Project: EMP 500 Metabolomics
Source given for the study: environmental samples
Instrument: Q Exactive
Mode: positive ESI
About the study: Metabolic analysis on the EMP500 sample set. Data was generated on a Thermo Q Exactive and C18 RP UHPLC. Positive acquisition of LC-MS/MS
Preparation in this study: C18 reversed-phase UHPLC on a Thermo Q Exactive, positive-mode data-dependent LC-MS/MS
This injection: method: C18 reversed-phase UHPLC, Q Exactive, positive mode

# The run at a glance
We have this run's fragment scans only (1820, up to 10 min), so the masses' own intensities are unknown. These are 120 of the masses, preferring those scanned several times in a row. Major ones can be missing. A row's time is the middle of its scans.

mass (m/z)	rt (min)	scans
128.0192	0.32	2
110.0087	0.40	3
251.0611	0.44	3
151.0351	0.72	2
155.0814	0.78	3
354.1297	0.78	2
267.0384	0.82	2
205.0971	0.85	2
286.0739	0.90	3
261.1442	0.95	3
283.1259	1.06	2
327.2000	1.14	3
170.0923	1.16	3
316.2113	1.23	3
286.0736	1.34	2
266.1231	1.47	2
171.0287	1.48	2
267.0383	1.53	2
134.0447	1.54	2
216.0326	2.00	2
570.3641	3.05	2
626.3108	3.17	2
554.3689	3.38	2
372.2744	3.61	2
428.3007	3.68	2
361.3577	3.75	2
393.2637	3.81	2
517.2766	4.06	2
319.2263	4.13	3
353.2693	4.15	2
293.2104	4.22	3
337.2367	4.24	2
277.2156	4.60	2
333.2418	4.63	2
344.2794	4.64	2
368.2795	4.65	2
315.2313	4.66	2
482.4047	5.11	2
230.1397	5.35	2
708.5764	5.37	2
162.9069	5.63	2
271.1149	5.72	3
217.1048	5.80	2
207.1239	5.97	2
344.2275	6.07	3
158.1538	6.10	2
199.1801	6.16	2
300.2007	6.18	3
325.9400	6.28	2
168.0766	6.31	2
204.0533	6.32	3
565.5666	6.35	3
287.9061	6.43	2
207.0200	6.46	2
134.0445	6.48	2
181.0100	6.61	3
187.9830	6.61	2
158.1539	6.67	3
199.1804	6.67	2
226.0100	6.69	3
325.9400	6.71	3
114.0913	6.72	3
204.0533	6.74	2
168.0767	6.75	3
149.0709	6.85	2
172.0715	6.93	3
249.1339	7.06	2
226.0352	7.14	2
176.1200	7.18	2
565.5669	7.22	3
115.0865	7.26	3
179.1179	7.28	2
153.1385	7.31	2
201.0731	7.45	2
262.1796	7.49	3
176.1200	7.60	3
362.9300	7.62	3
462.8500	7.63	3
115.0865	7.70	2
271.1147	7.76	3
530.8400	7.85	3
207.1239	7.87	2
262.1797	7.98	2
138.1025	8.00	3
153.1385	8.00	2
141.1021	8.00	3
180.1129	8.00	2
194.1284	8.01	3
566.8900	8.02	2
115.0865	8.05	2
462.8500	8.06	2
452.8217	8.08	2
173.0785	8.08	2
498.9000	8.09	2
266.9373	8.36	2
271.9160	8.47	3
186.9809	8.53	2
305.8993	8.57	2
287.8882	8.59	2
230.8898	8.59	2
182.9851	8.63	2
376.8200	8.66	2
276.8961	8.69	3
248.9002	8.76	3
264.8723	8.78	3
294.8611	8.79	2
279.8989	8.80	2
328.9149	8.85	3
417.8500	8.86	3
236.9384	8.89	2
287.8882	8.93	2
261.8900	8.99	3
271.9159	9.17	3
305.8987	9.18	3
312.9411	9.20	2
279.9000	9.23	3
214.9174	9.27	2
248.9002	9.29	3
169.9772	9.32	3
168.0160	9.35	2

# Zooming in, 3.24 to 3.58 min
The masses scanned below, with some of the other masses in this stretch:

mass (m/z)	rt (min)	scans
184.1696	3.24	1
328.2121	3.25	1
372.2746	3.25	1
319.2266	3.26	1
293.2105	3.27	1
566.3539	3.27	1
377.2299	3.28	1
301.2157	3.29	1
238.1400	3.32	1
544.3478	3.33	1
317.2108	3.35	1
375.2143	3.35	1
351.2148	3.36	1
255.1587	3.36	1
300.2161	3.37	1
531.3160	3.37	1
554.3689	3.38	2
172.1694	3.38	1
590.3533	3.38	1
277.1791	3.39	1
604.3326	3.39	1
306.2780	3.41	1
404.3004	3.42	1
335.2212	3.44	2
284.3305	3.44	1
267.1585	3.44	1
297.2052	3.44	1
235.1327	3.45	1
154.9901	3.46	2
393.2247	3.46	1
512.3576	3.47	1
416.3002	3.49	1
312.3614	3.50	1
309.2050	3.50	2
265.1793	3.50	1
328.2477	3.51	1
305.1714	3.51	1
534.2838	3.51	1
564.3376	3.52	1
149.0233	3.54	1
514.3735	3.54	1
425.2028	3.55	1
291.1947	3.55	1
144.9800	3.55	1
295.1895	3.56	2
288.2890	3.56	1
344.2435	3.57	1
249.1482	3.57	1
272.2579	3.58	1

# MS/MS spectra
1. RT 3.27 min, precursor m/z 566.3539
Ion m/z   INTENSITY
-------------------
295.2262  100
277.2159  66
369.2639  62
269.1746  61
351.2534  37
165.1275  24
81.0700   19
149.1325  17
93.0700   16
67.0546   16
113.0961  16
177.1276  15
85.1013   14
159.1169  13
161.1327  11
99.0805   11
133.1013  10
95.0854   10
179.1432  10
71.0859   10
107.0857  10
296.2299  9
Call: Likely formula C27H48O11 ([M+NH4]+, ion C27H52NO11+).
Fragment ions:
  m/z 67.0546 C5H7+
  m/z 71.0859 C5H11+
  m/z 81.0700 C6H9+
  m/z 85.1013 C6H13+
  m/z 93.0700 C7H9+
  m/z 95.0854 C7H11+
  m/z 99.0805 C6H11O+
  m/z 107.0857 C8H11+
  m/z 113.0961 C7H13O+
  m/z 133.1013 C10H13+
  m/z 149.1325 C11H17+
  m/z 159.1169 C12H15+
  m/z 161.1327 C12H17+
  m/z 165.1275 C11H17O+
  m/z 177.1276 C12H17O+
  m/z 179.1432 C12H19O+
  m/z 269.1746 C15H25O4+
  m/z 277.2159 C18H29O2+
  m/z 295.2262 C18H31O3+
  m/z 369.2639 C21H37O5+

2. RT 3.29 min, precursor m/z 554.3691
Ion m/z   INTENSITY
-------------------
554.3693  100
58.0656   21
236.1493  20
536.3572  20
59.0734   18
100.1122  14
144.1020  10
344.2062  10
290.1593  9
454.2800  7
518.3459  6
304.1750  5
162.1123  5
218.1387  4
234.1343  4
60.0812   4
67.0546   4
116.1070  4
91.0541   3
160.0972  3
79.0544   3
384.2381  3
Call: Likely formula C30H51NO8 ([M+H]+, ion C30H52NO8+).
Fragment ions:
  m/z 58.0656 C3H8N+
  m/z 60.0812 C3H10N+
  m/z 67.0546 C5H7+
  m/z 79.0544 C6H7+
  m/z 91.0541 C7H7+
  m/z 100.1122 C6H14N+
  m/z 116.1070 C6H14NO+
  m/z 144.1020 C7H14NO2+
  m/z 160.0972 C7H14NO3+
  m/z 162.1123 C7H16NO3+
  m/z 218.1387 C10H20NO4+
  m/z 234.1343 C10H20NO5+
  m/z 236.1493 C10H22NO5+
  m/z 290.1593 C13H24NO6+
  m/z 304.1750 C14H26NO6+
  m/z 344.2062 C17H30NO6+
  m/z 384.2381 C20H34NO6+
  m/z 454.2800 C24H40NO7+
  m/z 518.3459 C30H48NO6+ (2 H2O lost)
  m/z 536.3572 C30H50NO7+ (H2O lost)
  m/z 554.3693 C30H52NO8+ precursor

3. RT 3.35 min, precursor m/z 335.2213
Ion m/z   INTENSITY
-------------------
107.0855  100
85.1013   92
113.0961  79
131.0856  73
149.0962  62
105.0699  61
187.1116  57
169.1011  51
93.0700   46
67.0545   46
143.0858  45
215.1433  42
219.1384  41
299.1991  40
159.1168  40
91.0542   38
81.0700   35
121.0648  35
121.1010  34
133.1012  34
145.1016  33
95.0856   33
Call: The ion is C20H31O4+.
Fragment ions:
  m/z 67.0545 C5H7+
  m/z 81.0700 C6H9+
  m/z 85.1013 C6H13+
  m/z 91.0542 C7H7+
  m/z 93.0700 C7H9+
  m/z 95.0856 C7H11+
  m/z 105.0699 C8H9+
  m/z 107.0855 C8H11+
  m/z 113.0961 C7H13O+
  m/z 121.0648 C8H9O+
  m/z 121.1010 C9H13+
  m/z 131.0856 C10H11+
  m/z 133.1012 C10H13+
  m/z 143.0858 C11H11+
  m/z 145.1016 C11H13+
  m/z 149.0962 C10H13O+
  m/z 159.1168 C12H15+
  m/z 169.1011 C13H13+
  m/z 187.1116 C13H15O+
  m/z 215.1433 C15H19O+
  m/z 219.1384 C14H19O2+
  m/z 299.1991 C20H27O2+ (2 H2O lost)

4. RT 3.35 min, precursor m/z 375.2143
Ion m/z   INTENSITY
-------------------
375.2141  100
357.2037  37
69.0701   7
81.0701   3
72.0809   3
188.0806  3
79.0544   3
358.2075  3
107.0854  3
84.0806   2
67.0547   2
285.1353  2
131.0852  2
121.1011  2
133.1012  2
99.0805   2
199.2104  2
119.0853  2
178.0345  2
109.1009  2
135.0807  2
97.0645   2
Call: Likely formula C20H32O5 ([M+Na]+, ion C20H32NaO5+).
Fragment ions:
  m/z 67.0547 C5H7+
  m/z 69.0701 C5H9+
  m/z 79.0544 C6H7+
  m/z 81.0701 C6H9+
  m/z 97.0645 C6H9O+
  m/z 99.0805 C6H11O+
  m/z 107.0854 C8H11+
  m/z 109.1009 C8H13+
  m/z 119.0853 C9H11+
  m/z 121.1011 C9H13+
  m/z 131.0852 C10H11+
  m/z 133.1012 C10H13+
  m/z 135.0807 C9H11O+
  m/z 357.2037 C20H30NaO4+ (H2O lost)
  m/z 375.2141 C20H32NaO5+ precursor

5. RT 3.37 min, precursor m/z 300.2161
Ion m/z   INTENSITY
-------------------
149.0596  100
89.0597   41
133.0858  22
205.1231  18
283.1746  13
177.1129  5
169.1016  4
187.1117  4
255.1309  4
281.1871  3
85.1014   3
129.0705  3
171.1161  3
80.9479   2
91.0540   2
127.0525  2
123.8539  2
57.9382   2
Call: Tentative composition C16H30NO4+. This scan alone may not settle the call.
Fragment ions:
  m/z 149.0596 C9H9O2+
  m/z 169.1016 C13H13+
  m/z 205.1231 C13H17O2+

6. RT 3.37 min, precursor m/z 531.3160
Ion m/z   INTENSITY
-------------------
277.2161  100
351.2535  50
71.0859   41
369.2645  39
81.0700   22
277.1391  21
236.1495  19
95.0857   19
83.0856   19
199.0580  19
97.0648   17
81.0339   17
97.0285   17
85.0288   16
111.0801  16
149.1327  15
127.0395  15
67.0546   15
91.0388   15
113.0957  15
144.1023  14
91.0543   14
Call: Tentative composition C27H47O10+.
Fragment ions:
  m/z 67.0546 C5H7+
  m/z 71.0859 C5H11+
  m/z 81.0339 C5H5O+
  m/z 81.0700 C6H9+
  m/z 83.0856 C6H11+
  m/z 85.0288 C4H5O2+
  m/z 91.0388 C3H7O3+
  m/z 91.0543 C7H7+
  m/z 95.0857 C7H11+
  m/z 97.0285 C5H5O2+
  m/z 97.0648 C6H9O+
  m/z 111.0801 C7H11O+
  m/z 113.0957 C7H13O+
  m/z 127.0395 C6H7O3+
  m/z 149.1327 C11H17+
  m/z 277.2161 C18H29O2+
  m/z 351.2535 C21H35O4+
  m/z 369.2645 C21H37O5+

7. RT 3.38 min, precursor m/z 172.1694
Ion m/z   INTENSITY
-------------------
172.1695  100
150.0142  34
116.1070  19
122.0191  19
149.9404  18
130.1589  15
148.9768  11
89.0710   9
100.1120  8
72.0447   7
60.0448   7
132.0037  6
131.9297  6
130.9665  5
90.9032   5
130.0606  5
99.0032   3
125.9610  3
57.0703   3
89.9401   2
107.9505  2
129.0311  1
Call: Likely formula C10H21NO ([M+H]+, ion C10H22NO+).

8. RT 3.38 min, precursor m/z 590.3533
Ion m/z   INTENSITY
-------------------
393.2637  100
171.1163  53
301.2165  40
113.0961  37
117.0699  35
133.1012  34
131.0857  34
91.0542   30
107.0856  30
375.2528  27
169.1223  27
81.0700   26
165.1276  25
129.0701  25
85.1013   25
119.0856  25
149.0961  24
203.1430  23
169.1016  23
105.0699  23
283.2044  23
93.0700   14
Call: Likely formula C29H48O11 ([M+NH4]+, ion C29H52NO11+).
Fragment ions:
  m/z 81.0700 C6H9+
  m/z 85.1013 C6H13+
  m/z 91.0542 C7H7+
  m/z 93.0700 C7H9+
  m/z 105.0699 C8H9+
  m/z 107.0856 C8H11+
  m/z 113.0961 C7H13O+
  m/z 117.0699 C9H9+
  m/z 119.0856 C9H11+
  m/z 129.0701 C10H9+
  m/z 131.0857 C10H11+
  m/z 133.1012 C10H13+
  m/z 149.0961 C10H13O+
  m/z 165.1276 C11H17O+
  m/z 169.1016 C13H13+
  m/z 169.1223 C10H17O2+
  m/z 171.1163 C13H15+
  m/z 203.1430 C14H19O+
  m/z 283.2044 C20H27O+
  m/z 301.2165 C20H29O2+
  m/z 393.2637 C23H37O5+

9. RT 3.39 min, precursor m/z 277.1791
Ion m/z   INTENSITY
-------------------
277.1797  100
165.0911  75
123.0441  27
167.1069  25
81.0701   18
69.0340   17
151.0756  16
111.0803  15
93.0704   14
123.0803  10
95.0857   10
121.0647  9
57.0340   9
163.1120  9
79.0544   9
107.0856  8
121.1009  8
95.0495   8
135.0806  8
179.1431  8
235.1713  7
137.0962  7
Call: The ion is C17H25O3+.
Fragment ions:
  m/z 57.0340 C3H5O+
  m/z 69.0340 C4H5O+
  m/z 79.0544 C6H7+
  m/z 81.0701 C6H9+
  m/z 93.0704 C7H9+
  m/z 95.0495 C6H7O+
  m/z 95.0857 C7H11+
  m/z 107.0856 C8H11+
  m/z 111.0803 C7H11O+
  m/z 121.0647 C8H9O+
  m/z 121.1009 C9H13+
  m/z 123.0441 C7H7O2+
  m/z 123.0803 C8H11O+
  m/z 135.0806 C9H11O+
  m/z 137.0962 C9H13O+
  m/z 151.0756 C9H11O2+
  m/z 163.1120 C11H15O+
  m/z 165.0911 C10H13O2+
  m/z 167.1069 C10H15O2+
  m/z 179.1431 C12H19O+ (C5H6O2 lost)
  m/z 277.1797 C17H25O3+ precursor

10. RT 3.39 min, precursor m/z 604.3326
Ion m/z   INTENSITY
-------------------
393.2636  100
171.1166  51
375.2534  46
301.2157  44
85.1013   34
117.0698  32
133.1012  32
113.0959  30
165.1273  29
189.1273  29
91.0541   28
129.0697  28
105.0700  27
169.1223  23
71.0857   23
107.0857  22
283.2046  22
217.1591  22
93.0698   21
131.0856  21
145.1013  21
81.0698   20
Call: Likely formula C29H46O12 ([M+NH4]+, ion C29H50NO12+).
Fragment ions:
  m/z 71.0857 C5H11+
  m/z 81.0698 C6H9+
  m/z 85.1013 C6H13+
  m/z 91.0541 C7H7+
  m/z 93.0698 C7H9+
  m/z 105.0700 C8H9+
  m/z 107.0857 C8H11+
  m/z 113.0959 C7H13O+
  m/z 117.0698 C9H9+
  m/z 129.0697 C10H9+
  m/z 131.0856 C10H11+
  m/z 133.1012 C10H13+
  m/z 145.1013 C11H13+
  m/z 165.1273 C11H17O+
  m/z 169.1223 C10H17O2+
  m/z 171.1166 C13H15+
  m/z 189.1273 C13H17O+
  m/z 217.1591 C15H21O+
  m/z 283.2046 C20H27O+
  m/z 301.2157 C20H29O2+
  m/z 375.2534 C23H35O4+
  m/z 393.2636 C23H37O5+

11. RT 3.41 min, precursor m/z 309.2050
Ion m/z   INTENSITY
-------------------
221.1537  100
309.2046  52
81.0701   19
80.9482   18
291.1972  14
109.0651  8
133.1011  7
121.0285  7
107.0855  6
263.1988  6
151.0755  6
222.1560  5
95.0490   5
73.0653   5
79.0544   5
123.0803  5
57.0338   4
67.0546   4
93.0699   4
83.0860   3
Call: The ion is C18H29O4+.
Fragment ions:
  m/z 57.0338 C3H5O+
  m/z 67.0546 C5H7+
  m/z 73.0653 C4H9O+
  m/z 79.0544 C6H7+
  m/z 81.0701 C6H9+
  m/z 95.0490 C6H7O+
  m/z 107.0855 C8H11+
  m/z 109.0651 C7H9O+
  m/z 121.0285 C7H5O2+
  m/z 123.0803 C8H11O+
  m/z 133.1011 C10H13+
  m/z 151.0755 C9H11O2+
  m/z 221.1537 C14H21O2+ (C4H8O2 lost)
  m/z 309.2046 C18H29O4+ precursor

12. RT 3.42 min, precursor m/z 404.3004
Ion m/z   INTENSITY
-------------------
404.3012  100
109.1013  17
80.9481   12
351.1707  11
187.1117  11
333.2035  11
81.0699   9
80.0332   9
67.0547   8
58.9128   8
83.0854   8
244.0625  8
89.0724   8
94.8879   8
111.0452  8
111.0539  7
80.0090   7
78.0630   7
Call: The ion is C21H42NO6+. This scan alone may not settle the call.

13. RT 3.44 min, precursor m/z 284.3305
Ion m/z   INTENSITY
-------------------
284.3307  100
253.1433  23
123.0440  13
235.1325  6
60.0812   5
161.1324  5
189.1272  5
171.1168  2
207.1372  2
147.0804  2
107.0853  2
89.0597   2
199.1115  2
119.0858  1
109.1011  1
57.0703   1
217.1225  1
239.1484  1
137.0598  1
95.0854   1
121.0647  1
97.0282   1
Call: Fragments with one fitting formula: 60.0812 C3H10N+, 57.0703 C4H9+. Formula: undetermined. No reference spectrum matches.

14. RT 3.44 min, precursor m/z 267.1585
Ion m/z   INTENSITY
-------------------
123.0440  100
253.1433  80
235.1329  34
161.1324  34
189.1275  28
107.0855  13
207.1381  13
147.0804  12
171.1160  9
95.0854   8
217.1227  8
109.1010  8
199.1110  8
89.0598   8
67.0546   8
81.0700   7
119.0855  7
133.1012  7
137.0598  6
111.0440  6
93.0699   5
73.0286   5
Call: Likely formula C15H22O4 ([M+H]+, ion C15H23O4+).
Fragment ions:
  m/z 67.0546 C5H7+
  m/z 73.0286 C3H5O2+
  m/z 81.0700 C6H9+
  m/z 93.0699 C7H9+
  m/z 95.0854 C7H11+
  m/z 107.0855 C8H11+
  m/z 109.1010 C8H13+
  m/z 111.0440 C6H7O2+
  m/z 119.0855 C9H11+
  m/z 123.0440 C7H7O2+
  m/z 133.1012 C10H13+
  m/z 137.0598 C8H9O2+
  m/z 147.0804 C10H11O+
  m/z 161.1324 C12H17+
  m/z 171.1160 C13H15+
  m/z 189.1275 C13H17O+ (C2H6O3 lost)
  m/z 199.1110 C14H15O+
  m/z 207.1381 C13H19O2+ (C2H4O2 lost)
  m/z 217.1227 C14H17O2+
  m/z 235.1329 C14H19O3+ (CH4O lost)
  m/z 253.1433 C14H21O4+ (CH2 lost)

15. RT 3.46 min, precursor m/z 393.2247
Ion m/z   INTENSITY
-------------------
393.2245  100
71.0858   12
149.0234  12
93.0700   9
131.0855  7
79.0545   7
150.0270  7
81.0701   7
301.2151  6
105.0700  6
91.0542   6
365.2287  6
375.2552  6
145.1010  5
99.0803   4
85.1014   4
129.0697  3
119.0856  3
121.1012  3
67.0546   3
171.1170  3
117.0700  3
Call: Tentative composition C20H34NaO6+.
Fragment ions:
  m/z 67.0546 C5H7+
  m/z 71.0858 C5H11+
  m/z 79.0545 C6H7+
  m/z 81.0701 C6H9+
  m/z 85.1014 C6H13+
  m/z 91.0542 C7H7+
  m/z 93.0700 C7H9+
  m/z 99.0803 C6H11O+
  m/z 105.0700 C8H9+
  m/z 117.0700 C9H9+
  m/z 119.0856 C9H11+
  m/z 121.1012 C9H13+
  m/z 129.0697 C10H9+
  m/z 131.0855 C10H11+
  m/z 145.1010 C11H13+
  m/z 149.0234 C8H5O3+
  m/z 171.1170 C13H15+
  m/z 365.2287 C19H34NaO5+ (CO lost)
  m/z 393.2245 C20H34NaO6+ precursor

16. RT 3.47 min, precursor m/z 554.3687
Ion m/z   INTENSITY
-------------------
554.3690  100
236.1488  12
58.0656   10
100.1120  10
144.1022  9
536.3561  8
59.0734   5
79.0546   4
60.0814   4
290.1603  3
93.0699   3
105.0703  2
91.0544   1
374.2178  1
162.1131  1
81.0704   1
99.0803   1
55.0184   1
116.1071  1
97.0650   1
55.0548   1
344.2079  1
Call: Likely formula C30H51NO8 ([M+H]+, ion C30H52NO8+).
Fragment ions:
  m/z 55.0184 C3H3O+
  m/z 55.0548 C4H7+
  m/z 58.0656 C3H8N+
  m/z 60.0814 C3H10N+
  m/z 79.0546 C6H7+
  m/z 81.0704 C6H9+
  m/z 91.0544 C7H7+
  m/z 93.0699 C7H9+
  m/z 97.0650 C6H9O+
  m/z 99.0803 C6H11O+
  m/z 100.1120 C6H14N+
  m/z 105.0703 C8H9+
  m/z 116.1071 C6H14NO+
  m/z 144.1022 C7H14NO2+
  m/z 162.1131 C7H16NO3+
  m/z 236.1488 C10H22NO5+
  m/z 290.1603 C13H24NO6+
  m/z 344.2079 C17H30NO6+
  m/z 374.2178 C18H32NO7+
  m/z 536.3561 C30H50NO7+ (H2O lost)
  m/z 554.3690 C30H52NO8+ precursor

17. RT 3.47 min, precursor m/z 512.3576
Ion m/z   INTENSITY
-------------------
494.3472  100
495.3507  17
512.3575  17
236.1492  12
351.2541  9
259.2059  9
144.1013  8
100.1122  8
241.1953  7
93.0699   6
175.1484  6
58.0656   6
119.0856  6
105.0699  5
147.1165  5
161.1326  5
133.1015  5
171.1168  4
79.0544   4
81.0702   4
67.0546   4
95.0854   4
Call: Likely formula C28H49NO7 ([M+H]+, ion C28H50NO7+).
Fragment ions:
  m/z 58.0656 C3H8N+
  m/z 79.0544 C6H7+
  m/z 81.0702 C6H9+
  m/z 93.0699 C7H9+
  m/z 100.1122 C6H14N+
  m/z 105.0699 C8H9+
  m/z 119.0856 C9H11+
  m/z 133.1015 C10H13+
  m/z 144.1013 C7H14NO2+
  m/z 147.1165 C11H15+
  m/z 161.1326 C12H17+
  m/z 171.1168 C13H15+
  m/z 175.1484 C13H19+
  m/z 236.1492 C10H22NO5+
  m/z 241.1953 C18H25+
  m/z 259.2059 C18H27O+
  m/z 351.2541 C21H35O4+
  m/z 494.3472 C28H48NO6+ (H2O lost)
  m/z 512.3575 C28H50NO7+ precursor

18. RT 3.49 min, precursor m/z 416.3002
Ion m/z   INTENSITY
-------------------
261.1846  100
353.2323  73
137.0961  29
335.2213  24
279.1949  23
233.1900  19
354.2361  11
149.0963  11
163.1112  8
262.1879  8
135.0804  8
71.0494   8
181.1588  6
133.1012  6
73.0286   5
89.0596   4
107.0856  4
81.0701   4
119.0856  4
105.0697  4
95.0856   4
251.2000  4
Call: Tentative composition C22H42NO6+. This ion alone may not settle the call. Some main peaks are unassigned, so the spectrum may be mixed.

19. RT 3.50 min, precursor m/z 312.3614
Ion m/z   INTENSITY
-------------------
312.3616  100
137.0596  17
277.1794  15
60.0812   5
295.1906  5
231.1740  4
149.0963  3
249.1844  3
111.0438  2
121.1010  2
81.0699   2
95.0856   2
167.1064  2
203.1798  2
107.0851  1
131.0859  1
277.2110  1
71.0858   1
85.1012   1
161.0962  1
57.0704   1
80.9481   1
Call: Tentative composition C21H46N+. This scan alone may not settle the call.

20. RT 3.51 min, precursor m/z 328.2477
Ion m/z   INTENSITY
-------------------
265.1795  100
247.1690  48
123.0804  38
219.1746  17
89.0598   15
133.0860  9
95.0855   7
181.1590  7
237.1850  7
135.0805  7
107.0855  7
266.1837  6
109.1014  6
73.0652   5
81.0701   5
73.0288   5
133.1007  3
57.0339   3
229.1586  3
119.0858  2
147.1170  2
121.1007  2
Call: Likely formula C18H30O4 ([M+NH4]+, ion C18H34NO4+).
Fragment ions:
  m/z 73.0288 C3H5O2+
  m/z 73.0652 C4H9O+
  m/z 81.0701 C6H9+
  m/z 95.0855 C7H11+
  m/z 107.0855 C8H11+
  m/z 109.1014 C8H13+
  m/z 123.0804 C8H11O+
  m/z 135.0805 C9H11O+
  m/z 181.1590 C12H21O+
  m/z 219.1746 C15H23O+
  m/z 237.1850 C15H25O2+ (C3H9NO2 lost)
  m/z 247.1690 C16H23O2+
  m/z 265.1795 C16H25O3+

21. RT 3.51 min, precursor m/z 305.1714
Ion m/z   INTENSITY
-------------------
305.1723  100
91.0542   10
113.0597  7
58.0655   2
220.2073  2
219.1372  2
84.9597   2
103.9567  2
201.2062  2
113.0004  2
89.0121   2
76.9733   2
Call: Tentative composition C16H26NaO4+. This scan alone may not settle the call.
Fragment ions:
  m/z 91.0542 C7H7+
  m/z 113.0597 C6H9O2+
  m/z 219.1372 C14H19O2+
  m/z 305.1723 C16H26NaO4+ precursor

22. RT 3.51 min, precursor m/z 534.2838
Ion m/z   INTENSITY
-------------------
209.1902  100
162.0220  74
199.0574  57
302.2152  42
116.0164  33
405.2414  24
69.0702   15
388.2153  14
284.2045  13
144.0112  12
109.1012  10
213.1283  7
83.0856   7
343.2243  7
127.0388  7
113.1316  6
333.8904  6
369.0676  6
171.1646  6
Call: Likely formula C24H43N3O8S ([M+H]+, ion C24H44N3O8S+).
Structure candidates for C24H43N3O8S [M+H]+, most likely first:
  CCCCCCCCCCCC(CC(=O)O)SCC(NC(=O)CCC(N)C(=O)O)C(=O)NCC(=O)O (in silico) (0.13)
  CCCCCCCCCCC(O)C(CC=O)SCC(NC(=O)CCC(N)C(=O)O)C(=O)NCC(=O)O (0.06)
  other (0.81)
Fragment ions:
  m/z 69.0702 C5H9+
  m/z 83.0856 C6H11+
  m/z 109.1012 C8H13+
  m/z 113.1316 C8H17+
  m/z 116.0164 C4H6NOS+
  m/z 127.0388 C6H7O3+
  m/z 144.0112 C5H6NO2S+
  m/z 162.0220 C5H8NO3S+
  m/z 199.0574 C13H11S+
  m/z 209.1902 C14H25O+
  m/z 213.1283 C15H17O+
  m/z 284.2045 C16H30NOS+
  m/z 302.2152 C16H32NO2S+
  m/z 343.2243 C17H31N2O5+
  m/z 388.2153 C19H34NO5S+
  m/z 405.2414 C19H37N2O5S+

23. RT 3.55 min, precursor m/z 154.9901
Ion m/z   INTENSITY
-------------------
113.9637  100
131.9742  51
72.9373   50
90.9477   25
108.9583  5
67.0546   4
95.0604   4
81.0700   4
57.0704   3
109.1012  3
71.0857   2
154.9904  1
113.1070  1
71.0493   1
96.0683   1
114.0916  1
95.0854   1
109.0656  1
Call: Likely inorganic or metal-containing ion.

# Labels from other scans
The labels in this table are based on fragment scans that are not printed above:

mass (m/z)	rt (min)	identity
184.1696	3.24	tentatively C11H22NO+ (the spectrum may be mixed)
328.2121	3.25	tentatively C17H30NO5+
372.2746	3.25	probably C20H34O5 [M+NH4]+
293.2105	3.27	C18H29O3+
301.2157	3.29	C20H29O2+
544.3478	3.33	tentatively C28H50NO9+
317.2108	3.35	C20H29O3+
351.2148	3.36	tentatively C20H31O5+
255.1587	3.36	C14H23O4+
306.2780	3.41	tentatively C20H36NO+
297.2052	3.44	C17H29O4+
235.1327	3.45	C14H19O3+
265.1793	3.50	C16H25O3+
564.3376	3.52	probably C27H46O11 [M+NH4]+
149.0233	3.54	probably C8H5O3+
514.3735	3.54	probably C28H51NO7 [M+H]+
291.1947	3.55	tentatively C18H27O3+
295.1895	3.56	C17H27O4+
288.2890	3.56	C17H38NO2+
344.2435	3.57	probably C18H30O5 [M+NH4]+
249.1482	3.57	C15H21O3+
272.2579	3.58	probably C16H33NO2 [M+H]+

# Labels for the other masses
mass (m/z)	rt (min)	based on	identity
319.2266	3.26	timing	probably [M+H-2H2O]+ of the molecule that gives 372.2746 (C20H34O5)
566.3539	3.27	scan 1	probably C27H48O11 [M+NH4]+
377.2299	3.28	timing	probably [M+Na]+ of the molecule that gives 372.2746 (C20H34O5)
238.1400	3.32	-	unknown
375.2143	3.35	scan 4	probably C20H32O5 [M+Na]+
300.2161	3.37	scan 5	tentatively C16H30NO4+
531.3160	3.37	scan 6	tentatively C27H47O10+
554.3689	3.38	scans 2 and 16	probably C30H51NO8 [M+H]+
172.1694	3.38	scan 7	probably C10H21NO [M+H]+
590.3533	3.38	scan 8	probably C29H48O11 [M+NH4]+
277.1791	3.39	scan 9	C17H25O3+
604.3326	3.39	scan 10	probably C29H46O12 [M+NH4]+
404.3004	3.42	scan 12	probably C21H42NO6+
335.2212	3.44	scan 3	C20H31O4+
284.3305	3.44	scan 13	unknown
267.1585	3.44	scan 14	probably C15H22O4 [M+H]+
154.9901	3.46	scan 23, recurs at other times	probably an inorganic or metal-containing ion (perhaps background, or a peak's tail)
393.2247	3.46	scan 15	tentatively C20H34NaO6+
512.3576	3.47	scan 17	probably C28H49NO7 [M+H]+
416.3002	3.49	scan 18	tentatively C22H42NO6+ (the spectrum may be mixed)
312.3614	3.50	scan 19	tentatively C21H46N+
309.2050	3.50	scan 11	C18H29O4+
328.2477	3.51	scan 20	probably C18H30O4 [M+NH4]+
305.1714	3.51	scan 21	tentatively C16H26NaO4+
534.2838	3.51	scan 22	probably C24H43N3O8S [M+H]+
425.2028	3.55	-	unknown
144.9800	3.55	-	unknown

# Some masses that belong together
- At 3.25 min, 3 masses probably come from one molecule, C20H34O5: 372.2746 [M+NH4]+, 377.2299 [M+Na]+ and 319.2266 [M+H-2H2O]+.